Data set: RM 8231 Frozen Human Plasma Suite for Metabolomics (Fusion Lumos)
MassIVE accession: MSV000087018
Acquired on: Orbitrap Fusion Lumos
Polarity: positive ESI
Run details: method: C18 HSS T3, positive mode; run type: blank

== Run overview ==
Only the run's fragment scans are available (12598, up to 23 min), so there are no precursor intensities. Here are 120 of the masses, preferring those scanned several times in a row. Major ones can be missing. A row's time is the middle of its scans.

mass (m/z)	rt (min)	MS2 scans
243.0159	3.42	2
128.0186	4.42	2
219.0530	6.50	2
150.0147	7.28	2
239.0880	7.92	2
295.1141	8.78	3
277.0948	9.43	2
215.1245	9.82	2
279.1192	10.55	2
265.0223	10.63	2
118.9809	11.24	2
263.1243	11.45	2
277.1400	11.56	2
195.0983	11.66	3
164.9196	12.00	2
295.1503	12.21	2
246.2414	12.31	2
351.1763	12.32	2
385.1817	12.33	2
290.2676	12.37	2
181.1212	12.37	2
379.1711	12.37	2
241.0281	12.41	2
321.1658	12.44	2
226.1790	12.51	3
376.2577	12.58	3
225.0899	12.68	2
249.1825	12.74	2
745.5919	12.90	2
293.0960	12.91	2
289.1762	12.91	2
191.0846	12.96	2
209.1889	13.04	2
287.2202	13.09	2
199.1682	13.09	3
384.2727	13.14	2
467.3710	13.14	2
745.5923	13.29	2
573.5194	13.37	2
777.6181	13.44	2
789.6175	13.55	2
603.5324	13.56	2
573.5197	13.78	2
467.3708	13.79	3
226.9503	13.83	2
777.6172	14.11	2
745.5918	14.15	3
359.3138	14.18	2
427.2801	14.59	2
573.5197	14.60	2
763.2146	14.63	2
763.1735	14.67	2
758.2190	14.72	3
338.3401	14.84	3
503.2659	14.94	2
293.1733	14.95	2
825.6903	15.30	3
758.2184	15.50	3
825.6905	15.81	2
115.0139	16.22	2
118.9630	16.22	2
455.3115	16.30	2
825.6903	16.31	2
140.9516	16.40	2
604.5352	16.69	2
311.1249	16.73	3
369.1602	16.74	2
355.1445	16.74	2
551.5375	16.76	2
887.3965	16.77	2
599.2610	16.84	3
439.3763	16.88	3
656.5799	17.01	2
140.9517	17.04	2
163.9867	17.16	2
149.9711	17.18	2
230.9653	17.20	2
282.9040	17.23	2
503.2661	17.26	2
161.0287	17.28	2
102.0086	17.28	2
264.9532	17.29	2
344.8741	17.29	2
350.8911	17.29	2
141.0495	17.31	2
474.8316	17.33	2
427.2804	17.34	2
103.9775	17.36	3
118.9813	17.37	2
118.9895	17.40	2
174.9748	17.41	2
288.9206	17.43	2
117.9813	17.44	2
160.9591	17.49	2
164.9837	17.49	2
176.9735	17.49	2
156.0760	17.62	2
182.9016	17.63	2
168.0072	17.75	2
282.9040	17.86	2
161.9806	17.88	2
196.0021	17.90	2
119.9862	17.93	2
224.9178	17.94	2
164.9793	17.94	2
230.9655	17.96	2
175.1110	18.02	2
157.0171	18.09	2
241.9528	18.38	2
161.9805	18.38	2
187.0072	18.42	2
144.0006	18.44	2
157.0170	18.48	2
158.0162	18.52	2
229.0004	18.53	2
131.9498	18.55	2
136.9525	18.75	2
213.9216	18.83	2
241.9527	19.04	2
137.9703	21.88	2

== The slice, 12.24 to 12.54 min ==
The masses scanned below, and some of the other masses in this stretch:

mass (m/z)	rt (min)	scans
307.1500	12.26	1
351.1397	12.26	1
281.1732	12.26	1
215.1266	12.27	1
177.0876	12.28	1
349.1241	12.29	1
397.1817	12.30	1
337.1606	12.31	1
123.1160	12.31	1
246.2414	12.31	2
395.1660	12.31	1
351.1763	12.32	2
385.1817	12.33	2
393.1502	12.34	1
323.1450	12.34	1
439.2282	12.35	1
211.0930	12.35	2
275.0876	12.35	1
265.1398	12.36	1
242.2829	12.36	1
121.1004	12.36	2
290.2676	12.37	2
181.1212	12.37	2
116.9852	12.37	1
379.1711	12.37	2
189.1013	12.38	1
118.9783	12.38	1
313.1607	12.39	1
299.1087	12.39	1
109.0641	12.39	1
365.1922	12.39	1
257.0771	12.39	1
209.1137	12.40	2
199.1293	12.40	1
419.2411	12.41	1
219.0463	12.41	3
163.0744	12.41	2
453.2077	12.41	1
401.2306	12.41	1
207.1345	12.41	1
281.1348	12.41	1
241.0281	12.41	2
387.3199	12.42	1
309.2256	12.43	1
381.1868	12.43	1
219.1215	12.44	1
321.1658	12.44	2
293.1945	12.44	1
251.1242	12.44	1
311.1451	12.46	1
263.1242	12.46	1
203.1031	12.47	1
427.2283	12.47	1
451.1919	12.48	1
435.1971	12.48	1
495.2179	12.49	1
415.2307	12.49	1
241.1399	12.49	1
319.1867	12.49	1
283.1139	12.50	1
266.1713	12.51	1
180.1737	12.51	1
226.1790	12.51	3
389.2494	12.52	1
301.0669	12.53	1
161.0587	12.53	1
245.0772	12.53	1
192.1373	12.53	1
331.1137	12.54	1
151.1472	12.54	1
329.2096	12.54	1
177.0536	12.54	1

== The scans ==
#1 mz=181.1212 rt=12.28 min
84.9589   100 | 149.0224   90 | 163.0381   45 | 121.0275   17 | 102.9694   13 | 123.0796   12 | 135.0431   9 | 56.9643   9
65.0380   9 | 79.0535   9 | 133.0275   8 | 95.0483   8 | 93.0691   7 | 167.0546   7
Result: Ion formula C11H17O2+; adduct and structure open. This scan alone may not settle the call. Some main peaks are unassigned, so the spectrum may be mixed.

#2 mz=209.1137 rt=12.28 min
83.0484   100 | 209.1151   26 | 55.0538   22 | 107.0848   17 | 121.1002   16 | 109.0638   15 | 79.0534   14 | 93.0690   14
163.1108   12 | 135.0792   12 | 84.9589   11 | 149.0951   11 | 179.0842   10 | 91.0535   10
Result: Ion formula C12H17O3+; adduct and structure open. Confidence 0.92.
Annotated peaks: 55.0538: C4H7+; 79.0534: C6H7+; 83.0484: C5H7O+; 91.0535: C7H7+; 93.0690: C7H9+; 107.0848: C8H11+; 109.0638: C7H9O+; 121.1002: C9H13+ (C3H4O3 lost); 135.0792: C9H11O+ (C3H6O2 lost); 149.0951: C10H13O+ (C2H4O2 lost); 163.1108: C11H15O+ (CH2O2 lost); 209.1151: C12H17O3+ (precursor)

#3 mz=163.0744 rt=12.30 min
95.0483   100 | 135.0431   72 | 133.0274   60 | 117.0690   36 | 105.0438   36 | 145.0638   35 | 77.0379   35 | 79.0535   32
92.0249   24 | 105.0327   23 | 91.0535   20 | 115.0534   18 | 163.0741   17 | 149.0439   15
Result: Ion formula C10H11O2+; adduct and structure open. Confidence 1.00.
Annotated peaks: 77.0379: C6H5+ (C4H6O2 lost); 79.0535: C6H7+ (C4H4O2 lost); 91.0535: C7H7+ (C3H4O2 lost); 92.0249: C6H4O+•; 95.0483: C6H7O+ (C4H4O lost); 105.0327: C7H5O+ (C3H6O lost); 115.0534: C9H7+ (CH4O2 lost); 117.0690: C9H9+ (CH2O2 lost); 133.0274: C8H5O2+ (C2H6 lost); 135.0431: C8H7O2+ (C2H4 lost); 145.0638: C10H9O+ (H2O lost); 163.0741: C10H11O2+ (precursor)

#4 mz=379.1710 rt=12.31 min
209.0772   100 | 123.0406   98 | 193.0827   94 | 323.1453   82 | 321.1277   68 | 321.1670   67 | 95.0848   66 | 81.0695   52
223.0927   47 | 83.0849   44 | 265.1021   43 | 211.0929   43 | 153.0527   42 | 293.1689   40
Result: Ion formula probably C18H28NaO7+. This scan alone may not settle the call. Confidence 0.78.
Annotated peaks: 81.0695: C6H9+; 83.0849: C6H11+; 95.0848: C7H11+; 123.0406: C5H8NaO2+; 153.0527: C8H9O3+; 193.0827: C9H14NaO3+; 209.0772: C9H14NaO4+; 211.0929: C9H16NaO4+; 223.0927: C10H16NaO4+; 265.1021: C12H18NaO5+; 293.1689: C15H26NaO4+ (C3H2O3 lost); 321.1277: C15H22NaO6+ (C3H6O lost); 321.1670: C18H25O5+

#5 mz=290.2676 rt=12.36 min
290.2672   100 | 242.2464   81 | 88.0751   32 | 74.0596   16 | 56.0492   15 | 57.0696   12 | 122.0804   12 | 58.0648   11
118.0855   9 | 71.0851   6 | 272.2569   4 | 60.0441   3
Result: Likely formula C16H35NO3 ([M+H]+, ion C16H36NO3+). Confidence 0.90. Class: Organonitrogen compounds.
Annotated peaks: 56.0492: C3H6N+; 57.0696: C4H9+; 58.0648: C3H8N+; 71.0851: C5H11+; 74.0596: C3H8NO+; 88.0751: C4H10NO+; 118.0855: C5H12NO2+; 122.0804: C4H12NO3+; 242.2464: C15H32NO+ (CH4O2 lost); 272.2569: C16H34NO2+ (H2O lost); 290.2672: C16H36NO3+ (precursor)
Possible structures for C16H35NO3 [M+H]+ (probability): N,N-bis(2-hydroxyethyl)dodecan-1-amine oxide, CCCCCCCCCCCC[N+]([O-])(CCO)CCO (49%); not listed (51%)

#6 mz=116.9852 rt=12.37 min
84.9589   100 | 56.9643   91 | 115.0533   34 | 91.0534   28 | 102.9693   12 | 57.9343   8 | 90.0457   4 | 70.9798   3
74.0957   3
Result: Likely inorganic or metal-containing ion. Confidence 0.80.

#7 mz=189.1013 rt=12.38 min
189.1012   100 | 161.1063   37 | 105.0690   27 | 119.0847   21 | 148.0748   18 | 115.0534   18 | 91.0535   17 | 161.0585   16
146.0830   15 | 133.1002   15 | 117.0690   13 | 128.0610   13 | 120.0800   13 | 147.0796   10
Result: Ion formula probably C11H13N2O+. Confidence 0.89.
Annotated peaks: 91.0535: C7H7+ (C4H6N2O lost); 105.0690: C8H9+ (C3H4N2O lost); 115.0534: C9H7+ (C2H6N2O lost); 117.0690: C9H9+ (C2H4N2O lost); 119.0847: C9H11+ (C2H2N2O lost); 120.0800: C8H10N+ (C3H3NO lost); 128.0610: C10H8+•; 133.1002: C10H13+ (CN2O lost); 146.0830: C9H10N2+•; 147.0796: C10H11O+ (CH2N2 lost); 148.0748: C9H10NO+ (C2H3N lost); 161.1063: C10H13N2+ (CO lost); 189.1012: C11H13N2O+ (precursor)

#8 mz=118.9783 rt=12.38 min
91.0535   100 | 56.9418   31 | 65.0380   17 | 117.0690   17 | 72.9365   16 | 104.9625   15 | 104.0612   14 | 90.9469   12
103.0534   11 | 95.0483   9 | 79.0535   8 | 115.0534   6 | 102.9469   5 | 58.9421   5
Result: Probably not a sample metabolite as such: iron adduct ion, FeC2H7O2+. Confidence 0.97.

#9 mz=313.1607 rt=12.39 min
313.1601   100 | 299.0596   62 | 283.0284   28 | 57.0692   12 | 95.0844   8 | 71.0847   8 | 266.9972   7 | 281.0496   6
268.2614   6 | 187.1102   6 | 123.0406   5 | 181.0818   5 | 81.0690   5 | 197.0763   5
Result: By mass alone: 95.0844 C7H11+, 81.0690 C6H9+, 71.0847 C5H11+, 57.0692 C4H9+.

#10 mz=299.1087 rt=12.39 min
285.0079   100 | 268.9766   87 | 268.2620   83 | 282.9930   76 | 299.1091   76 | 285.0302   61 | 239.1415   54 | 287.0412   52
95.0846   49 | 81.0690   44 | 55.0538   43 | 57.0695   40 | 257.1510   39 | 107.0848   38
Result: By mass alone: 107.0848 C8H11+, 95.0846 C7H11+, 81.0690 C6H9+, 57.0695 C4H9+, 55.0538 C4H7+.

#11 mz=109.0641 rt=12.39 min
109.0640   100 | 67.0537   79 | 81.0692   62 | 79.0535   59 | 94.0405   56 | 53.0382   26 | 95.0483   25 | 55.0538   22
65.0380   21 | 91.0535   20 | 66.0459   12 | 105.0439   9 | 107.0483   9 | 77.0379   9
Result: Ion formula C7H9O+; adduct and structure open. Confidence 1.00.
Annotated peaks: 53.0382: C4H5+ (C3H4O lost); 55.0538: C4H7+ (C3H2O lost); 65.0380: C5H5+ (C2H4O lost); 67.0537: C5H7+ (C2H2O lost); 77.0379: C6H5+ (CH4O lost); 79.0535: C6H7+ (CH2O lost); 81.0692: C6H9+ (CO lost); 91.0535: C7H7+ (H2O lost); 94.0405: C6H6O+•; 95.0483: C6H7O+ (CH2 lost); 109.0640: C7H9O+ (precursor)

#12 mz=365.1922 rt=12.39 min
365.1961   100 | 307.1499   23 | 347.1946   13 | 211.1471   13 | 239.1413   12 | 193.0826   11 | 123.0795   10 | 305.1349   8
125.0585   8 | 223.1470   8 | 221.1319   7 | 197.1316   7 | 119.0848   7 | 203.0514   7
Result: By mass alone: 123.0795 C8H11O+, 119.0848 C9H11+.

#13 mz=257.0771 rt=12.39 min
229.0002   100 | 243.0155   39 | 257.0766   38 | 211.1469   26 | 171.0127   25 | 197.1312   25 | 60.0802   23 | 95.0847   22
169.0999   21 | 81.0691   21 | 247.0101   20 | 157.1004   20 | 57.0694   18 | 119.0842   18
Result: By mass alone: 157.1004 C12H13+, 119.0842 C9H11+, 95.0847 C7H11+, 81.0691 C6H9+, 60.0802 C3H10N+, 57.0694 C4H9+.

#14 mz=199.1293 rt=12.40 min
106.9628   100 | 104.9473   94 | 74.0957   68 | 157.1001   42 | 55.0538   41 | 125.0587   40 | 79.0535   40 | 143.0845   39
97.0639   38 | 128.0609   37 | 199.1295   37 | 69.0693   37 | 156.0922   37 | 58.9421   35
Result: By mass alone: 125.0587 C7H9O2+, 74.0957 C4H12N+.

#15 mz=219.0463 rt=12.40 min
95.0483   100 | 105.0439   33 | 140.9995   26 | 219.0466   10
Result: Likely Diphenylsulfone, O=S(=O)(c1ccccc1)c1ccccc1 (C12H10O2S, [M+H]+). Confidence 0.75. Class: Benzene and substituted derivatives.
Annotated peaks: 95.0483: C6H7O+; 140.9995: C6H5O2S+ (piece *S(=O)(=O)c1ccccc1); 219.0466: C12H11O2S+ (precursor)
Possible structures for C12H10O2S [M+H]+ (probability): Diphenylsulfone, O=S(=O)(c1ccccc1)c1ccccc1 (75%); not listed (25%)

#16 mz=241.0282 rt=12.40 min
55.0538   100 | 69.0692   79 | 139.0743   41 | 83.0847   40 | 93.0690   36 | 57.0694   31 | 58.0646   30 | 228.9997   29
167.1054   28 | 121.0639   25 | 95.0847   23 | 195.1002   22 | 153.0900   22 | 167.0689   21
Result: Ion formula C12H10NaO2S+; adduct and structure open. Another ion of the same compound would help confirm this.

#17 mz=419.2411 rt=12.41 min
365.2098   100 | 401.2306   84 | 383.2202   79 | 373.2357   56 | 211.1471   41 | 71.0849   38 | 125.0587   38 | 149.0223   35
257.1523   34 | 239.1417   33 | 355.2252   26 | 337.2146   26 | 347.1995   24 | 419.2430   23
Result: Ion formula C24H35O6+; adduct and structure open. Confidence 0.99.
Annotated peaks: 71.0849: C5H11+; 125.0587: C7H9O2+; 149.0223: C8H5O3+; 211.1471: C16H19+; 239.1417: C17H19O+; 257.1523: C17H21O2+; 337.2146: C23H29O2+; 347.1995: C24H27O2+; 355.2252: C23H31O3+ (CH2O2 + H2O lost); 365.2098: C24H29O3+ (3 H2O lost); 373.2357: C23H33O4+ (CH2O2 lost); 383.2202: C24H31O4+ (2 H2O lost); 401.2306: C24H33O5+ (H2O lost); 419.2430: C24H35O6+ (precursor)

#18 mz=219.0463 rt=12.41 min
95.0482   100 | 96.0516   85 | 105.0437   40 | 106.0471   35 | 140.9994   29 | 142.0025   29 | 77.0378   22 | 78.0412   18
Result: [M+H]+ of C12H10O2S; best candidate, uncertain: Diphenylsulfone, O=S(=O)(c1ccccc1)c1ccccc1. Some main peaks are unassigned, so the spectrum may be mixed.

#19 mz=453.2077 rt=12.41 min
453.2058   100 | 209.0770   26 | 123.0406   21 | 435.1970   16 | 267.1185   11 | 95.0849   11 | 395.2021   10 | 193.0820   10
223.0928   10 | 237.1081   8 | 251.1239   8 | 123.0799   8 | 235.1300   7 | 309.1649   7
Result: Ion formula probably C21H34NaO9+. Confidence 0.82.
Annotated peaks: 95.0849: C7H11+; 123.0406: C5H8NaO2+; 123.0799: C8H11O+; 193.0820: C9H14NaO3+; 209.0770: C9H14NaO4+; 223.0928: C10H16NaO4+; 235.1300: C14H19O3+; 237.1081: C11H18NaO4+; 251.1239: C12H20NaO4+; 267.1185: C12H20NaO5+; 309.1649: C15H26NaO5+; 435.1970: C21H32NaO8+ (H2O lost); 453.2058: C21H34NaO9+ (precursor)

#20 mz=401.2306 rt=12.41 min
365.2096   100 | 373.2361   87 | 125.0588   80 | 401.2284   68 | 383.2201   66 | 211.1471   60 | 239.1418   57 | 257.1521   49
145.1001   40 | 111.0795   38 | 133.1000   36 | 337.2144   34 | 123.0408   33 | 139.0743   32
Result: Ion formula C24H33O5+; adduct and structure open. Confidence 1.00.
Annotated peaks: 111.0795: C7H11O+; 125.0588: C7H9O2+; 133.1000: C10H13+; 139.0743: C8H11O2+; 145.1001: C11H13+; 211.1471: C16H19+; 239.1418: C17H19O+; 257.1521: C17H21O2+; 337.2144: C23H29O2+ (CH2O2 + H2O lost); 365.2096: C24H29O3+ (2 H2O lost); 373.2361: C23H33O4+ (CO lost); 383.2201: C24H31O4+ (H2O lost); 401.2284: C24H33O5+ (precursor)

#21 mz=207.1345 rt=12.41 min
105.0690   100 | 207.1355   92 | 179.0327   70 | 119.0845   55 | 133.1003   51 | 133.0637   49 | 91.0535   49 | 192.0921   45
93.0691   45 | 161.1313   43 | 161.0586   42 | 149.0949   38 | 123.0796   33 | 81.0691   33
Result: Ion formula C13H19O2+; adduct and structure open. Confidence 0.92.
Annotated peaks: 81.0691: C6H9+; 91.0535: C7H7+; 93.0691: C7H9+; 105.0690: C8H9+; 119.0845: C9H11+ (C4H8O2 lost); 123.0796: C8H11O+ (C5H8O lost); 133.0637: C9H9O+ (C4H10O lost); 133.1003: C10H13+ (C3H6O2 lost); 149.0949: C10H13O+ (C3H6O lost); 161.1313: C12H17+ (CH2O2 lost); 207.1355: C13H19O2+ (precursor)

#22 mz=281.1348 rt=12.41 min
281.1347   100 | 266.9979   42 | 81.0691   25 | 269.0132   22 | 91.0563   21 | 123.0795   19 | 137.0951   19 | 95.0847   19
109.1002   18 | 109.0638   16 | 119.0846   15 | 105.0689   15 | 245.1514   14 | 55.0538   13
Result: Ion formula probably C13H22NaO5+. Another ion of the same compound would help confirm this. Confidence 0.87.
Annotated peaks: 55.0538: C4H7+; 81.0691: C6H9+; 95.0847: C7H11+; 105.0689: C8H9+; 109.0638: C7H9O+; 109.1002: C8H13+; 119.0846: C9H11+; 123.0795: C8H11O+; 137.0951: C9H13O+; 281.1347: C13H22NaO5+ (precursor)

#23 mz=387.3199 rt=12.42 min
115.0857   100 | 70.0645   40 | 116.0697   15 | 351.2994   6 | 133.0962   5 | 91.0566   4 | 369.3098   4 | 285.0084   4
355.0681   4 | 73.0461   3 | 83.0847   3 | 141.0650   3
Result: Tentatively 3-hydroxyhexadecanoyl ornithine, CCCCCCCCCCCCCC(O)CC(=O)NC(CCCN)C(=O)O or a related isomer (C21H42N2O4, [M+H]+). Confidence 0.55. Class: Carboxylic acids and derivatives.
Annotated peaks: 70.0645: C4H8N+; 115.0857: C5H11N2O+; 116.0697: C5H10NO2+; 133.0962: C5H13N2O2+; 351.2994: C21H39N2O2+ (2 H2O lost); 369.3098: C21H41N2O3+ (H2O lost)

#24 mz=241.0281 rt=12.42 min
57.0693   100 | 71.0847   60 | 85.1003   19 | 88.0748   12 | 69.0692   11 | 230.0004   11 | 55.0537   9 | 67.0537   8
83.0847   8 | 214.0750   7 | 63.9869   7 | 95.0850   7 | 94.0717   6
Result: By mass alone: 67.0537 C5H7+, 55.0537 C4H7+.

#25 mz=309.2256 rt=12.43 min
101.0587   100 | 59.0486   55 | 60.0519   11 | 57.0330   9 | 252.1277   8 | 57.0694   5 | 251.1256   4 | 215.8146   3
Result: Likely formula C15H32O6 ([M+H]+, ion C15H33O6+). Confidence 0.94. Class: Organooxygen compounds.
Annotated peaks: 57.0330: C3H5O+; 57.0694: C4H9+; 59.0486: C3H7O+; 101.0587: C5H9O2+
Possible structures for C15H32O6 [M+H]+ (probability): PPG (5), CC(O)COC(C)COC(C)COC(C)COC(C)CO (8%); CC(O)COC(C)COCC(C)OCC(C)OCC(C)O (4%); not listed (88%)

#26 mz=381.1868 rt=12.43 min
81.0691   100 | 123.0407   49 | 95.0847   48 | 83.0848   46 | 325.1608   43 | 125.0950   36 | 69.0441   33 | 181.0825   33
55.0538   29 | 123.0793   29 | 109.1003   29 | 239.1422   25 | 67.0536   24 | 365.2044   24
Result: Ion formula probably C18H30NaO7+. This scan alone may not settle the call. Confidence 0.79.
Annotated peaks: 55.0538: C4H7+; 67.0536: C5H7+; 81.0691: C6H9+; 83.0848: C6H11+; 95.0847: C7H11+; 109.1003: C8H13+; 123.0407: C5H8NaO2+; 123.0793: C8H11O+; 125.0950: C8H13O+; 181.0825: C8H14NaO3+; 239.1422: C17H19O+

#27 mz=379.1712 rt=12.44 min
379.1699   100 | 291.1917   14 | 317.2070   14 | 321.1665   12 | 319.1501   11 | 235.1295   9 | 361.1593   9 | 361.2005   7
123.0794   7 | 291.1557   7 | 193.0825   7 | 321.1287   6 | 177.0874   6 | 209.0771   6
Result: Ion formula probably C18H28NaO7+. Confidence 0.63.
Annotated peaks: 123.0794: C8H11O+; 177.0874: C9H14NaO2+; 193.0825: C9H14NaO3+; 209.0771: C9H14NaO4+; 235.1295: C12H20NaO3+; 319.1501: C16H24NaO5+ (C2H4O2 lost); 321.1287: C15H22NaO6+ (C3H6O lost); 321.1665: C18H25O5+; 361.1593: C18H26NaO6+ (H2O lost); 379.1699: C18H28NaO7+ (precursor)

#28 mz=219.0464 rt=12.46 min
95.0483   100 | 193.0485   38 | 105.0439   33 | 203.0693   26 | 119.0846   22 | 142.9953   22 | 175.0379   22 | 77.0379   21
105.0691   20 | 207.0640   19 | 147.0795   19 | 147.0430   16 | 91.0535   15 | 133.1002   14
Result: Likely Diphenylsulfone, O=S(=O)(c1ccccc1)c1ccccc1 (C12H10O2S, [M+H]+). Confidence 0.71.
Annotated peaks: 77.0379: C6H5+ phenyl; 91.0535: C7H7+; 95.0483: C6H7O+; 105.0691: C8H9+; 119.0846: C9H11+ (C3O2S lost); 147.0430: C9H7O2+ (C3H4S lost); 147.0795: C10H11O+ (C2OS lost)
Possible structures for C12H10O2S [M+H]+ (probability): Diphenylsulfone, O=S(=O)(c1ccccc1)c1ccccc1 (71%); not listed (29%)

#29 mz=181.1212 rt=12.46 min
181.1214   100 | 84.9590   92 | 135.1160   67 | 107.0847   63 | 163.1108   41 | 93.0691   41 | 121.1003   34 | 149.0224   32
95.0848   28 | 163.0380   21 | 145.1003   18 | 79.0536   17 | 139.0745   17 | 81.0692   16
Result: [M+H]+ of C11H16O2; best candidate, uncertain: Dihydroactinidiolide, CC1(C)CCCC2(C)OC(=O)C=C12. Confidence 0.56.
Annotated peaks: 79.0536: C6H7+; 81.0692: C6H9+; 93.0691: C7H9+ (C4H8O2 lost); 95.0848: C7H11+ (C4H6O2 lost); 107.0847: C8H11+ (C3H6O2 lost); 121.1003: C9H13+ (C2H4O2 lost); 135.1160: C10H15+ (CH2O2 lost); 139.0745: C8H11O2+ (C3H6 lost); 145.1003: C11H13+ (2 H2O lost); 163.1108: C11H15O+ (H2O lost); 181.1214: C11H17O2+ (precursor)
Possible structures for C11H16O2 [M+H]+ (probability): Dihydroactinidiolide, CC1(C)CCCC2(C)OC(=O)C=C12 (56%); 6,6,8-trimethyl-2-oxabicyclo[3.3.1]non-7-en-3-one, CC1=CC(C)(C)C2CC(=O)OC1C2 (5%); CC1=C(C)C2(C)CC(=O)OC2(C)C1 (3%); 2-(3,3-dimethyl-2-bicyclo[2.2.1]heptanylidene)acetic acid, CC1(C)C(=CC(=O)O)C2CCC1C2 (3%); not listed (33%)

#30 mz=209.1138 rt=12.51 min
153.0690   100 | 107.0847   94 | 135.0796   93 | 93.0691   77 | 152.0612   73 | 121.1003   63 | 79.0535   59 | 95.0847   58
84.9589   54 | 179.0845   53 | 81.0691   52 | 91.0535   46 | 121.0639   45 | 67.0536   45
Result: Ion formula probably C12H17O3+. Confidence 0.73.
Annotated peaks: 67.0536: C5H7+; 79.0535: C6H7+; 81.0691: C6H9+; 91.0535: C7H7+; 93.0691: C7H9+; 95.0847: C7H11+; 107.0847: C8H11+; 121.0639: C8H9O+ (C4H8O2 lost); 121.1003: C9H13+ (C3H4O3 lost); 135.0796: C9H11O+ (C3H6O2 lost)

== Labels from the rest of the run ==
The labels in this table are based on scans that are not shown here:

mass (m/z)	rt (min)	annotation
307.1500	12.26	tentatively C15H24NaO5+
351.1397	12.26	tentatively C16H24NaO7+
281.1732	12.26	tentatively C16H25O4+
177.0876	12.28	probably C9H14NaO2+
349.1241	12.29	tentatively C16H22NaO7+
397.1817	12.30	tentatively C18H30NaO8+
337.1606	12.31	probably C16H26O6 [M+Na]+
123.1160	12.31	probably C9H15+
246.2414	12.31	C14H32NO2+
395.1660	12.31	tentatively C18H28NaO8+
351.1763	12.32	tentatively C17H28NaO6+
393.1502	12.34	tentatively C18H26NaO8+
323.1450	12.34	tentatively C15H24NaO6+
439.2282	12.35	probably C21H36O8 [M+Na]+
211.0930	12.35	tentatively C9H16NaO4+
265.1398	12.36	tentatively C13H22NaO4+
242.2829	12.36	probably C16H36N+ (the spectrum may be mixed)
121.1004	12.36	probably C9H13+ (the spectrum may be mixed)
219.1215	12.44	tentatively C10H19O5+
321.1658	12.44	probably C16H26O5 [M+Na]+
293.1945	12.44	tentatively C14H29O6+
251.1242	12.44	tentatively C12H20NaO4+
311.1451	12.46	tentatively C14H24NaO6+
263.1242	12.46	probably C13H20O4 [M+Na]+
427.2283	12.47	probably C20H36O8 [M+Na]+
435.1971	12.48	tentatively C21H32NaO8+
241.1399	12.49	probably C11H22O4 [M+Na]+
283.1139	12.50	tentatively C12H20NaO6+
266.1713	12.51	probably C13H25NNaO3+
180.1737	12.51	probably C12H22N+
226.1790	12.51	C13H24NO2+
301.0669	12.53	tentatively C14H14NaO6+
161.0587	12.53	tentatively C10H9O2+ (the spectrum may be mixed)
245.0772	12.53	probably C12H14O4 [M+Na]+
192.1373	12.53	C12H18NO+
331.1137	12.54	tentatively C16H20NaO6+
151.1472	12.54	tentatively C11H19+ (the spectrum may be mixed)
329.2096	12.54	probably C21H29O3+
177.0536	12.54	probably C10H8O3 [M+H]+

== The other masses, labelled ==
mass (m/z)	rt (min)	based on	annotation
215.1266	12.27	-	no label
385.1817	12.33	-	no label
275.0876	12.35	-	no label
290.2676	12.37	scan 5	probably C16H35NO3 [M+H]+
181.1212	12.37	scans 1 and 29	tentatively Dihydroactinidiolide, C11H16O2 [M+H]+
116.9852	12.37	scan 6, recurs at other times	probably an inorganic or metal-containing ion (perhaps background, or a peak's tail)
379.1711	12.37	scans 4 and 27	tentatively C18H28NaO7+
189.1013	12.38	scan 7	tentatively C11H13N2O+
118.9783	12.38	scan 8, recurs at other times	probably an iron adduct ion (perhaps background, or a peak's tail)
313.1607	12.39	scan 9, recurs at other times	no label (perhaps background, or a peak's tail)
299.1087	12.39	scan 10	no label
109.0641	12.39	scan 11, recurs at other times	C7H9O+ (perhaps background, or a peak's tail)
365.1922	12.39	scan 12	no label
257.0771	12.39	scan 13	no label
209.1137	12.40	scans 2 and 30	C12H17O3+
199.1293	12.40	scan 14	no label
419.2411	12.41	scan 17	C24H35O6+
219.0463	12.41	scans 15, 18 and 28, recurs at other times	likely Diphenylsulfone, C12H10O2S [M+H]+, usually a lab contaminant (perhaps background, or a peak's tail)
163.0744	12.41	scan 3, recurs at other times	C10H11O2+ (perhaps background, or a peak's tail)
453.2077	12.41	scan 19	tentatively C21H34NaO9+
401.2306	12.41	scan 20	C24H33O5+
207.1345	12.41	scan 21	C13H19O2+
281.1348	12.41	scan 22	tentatively C13H22NaO5+
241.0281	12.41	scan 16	probably C12H10NaO2S+
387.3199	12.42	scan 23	tentatively 3-hydroxyhexadecanoyl ornithine or an isomer, C21H42N2O4 [M+H]+
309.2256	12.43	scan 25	probably C15H32O6 [M+H]+
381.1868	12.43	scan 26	tentatively C18H30NaO7+
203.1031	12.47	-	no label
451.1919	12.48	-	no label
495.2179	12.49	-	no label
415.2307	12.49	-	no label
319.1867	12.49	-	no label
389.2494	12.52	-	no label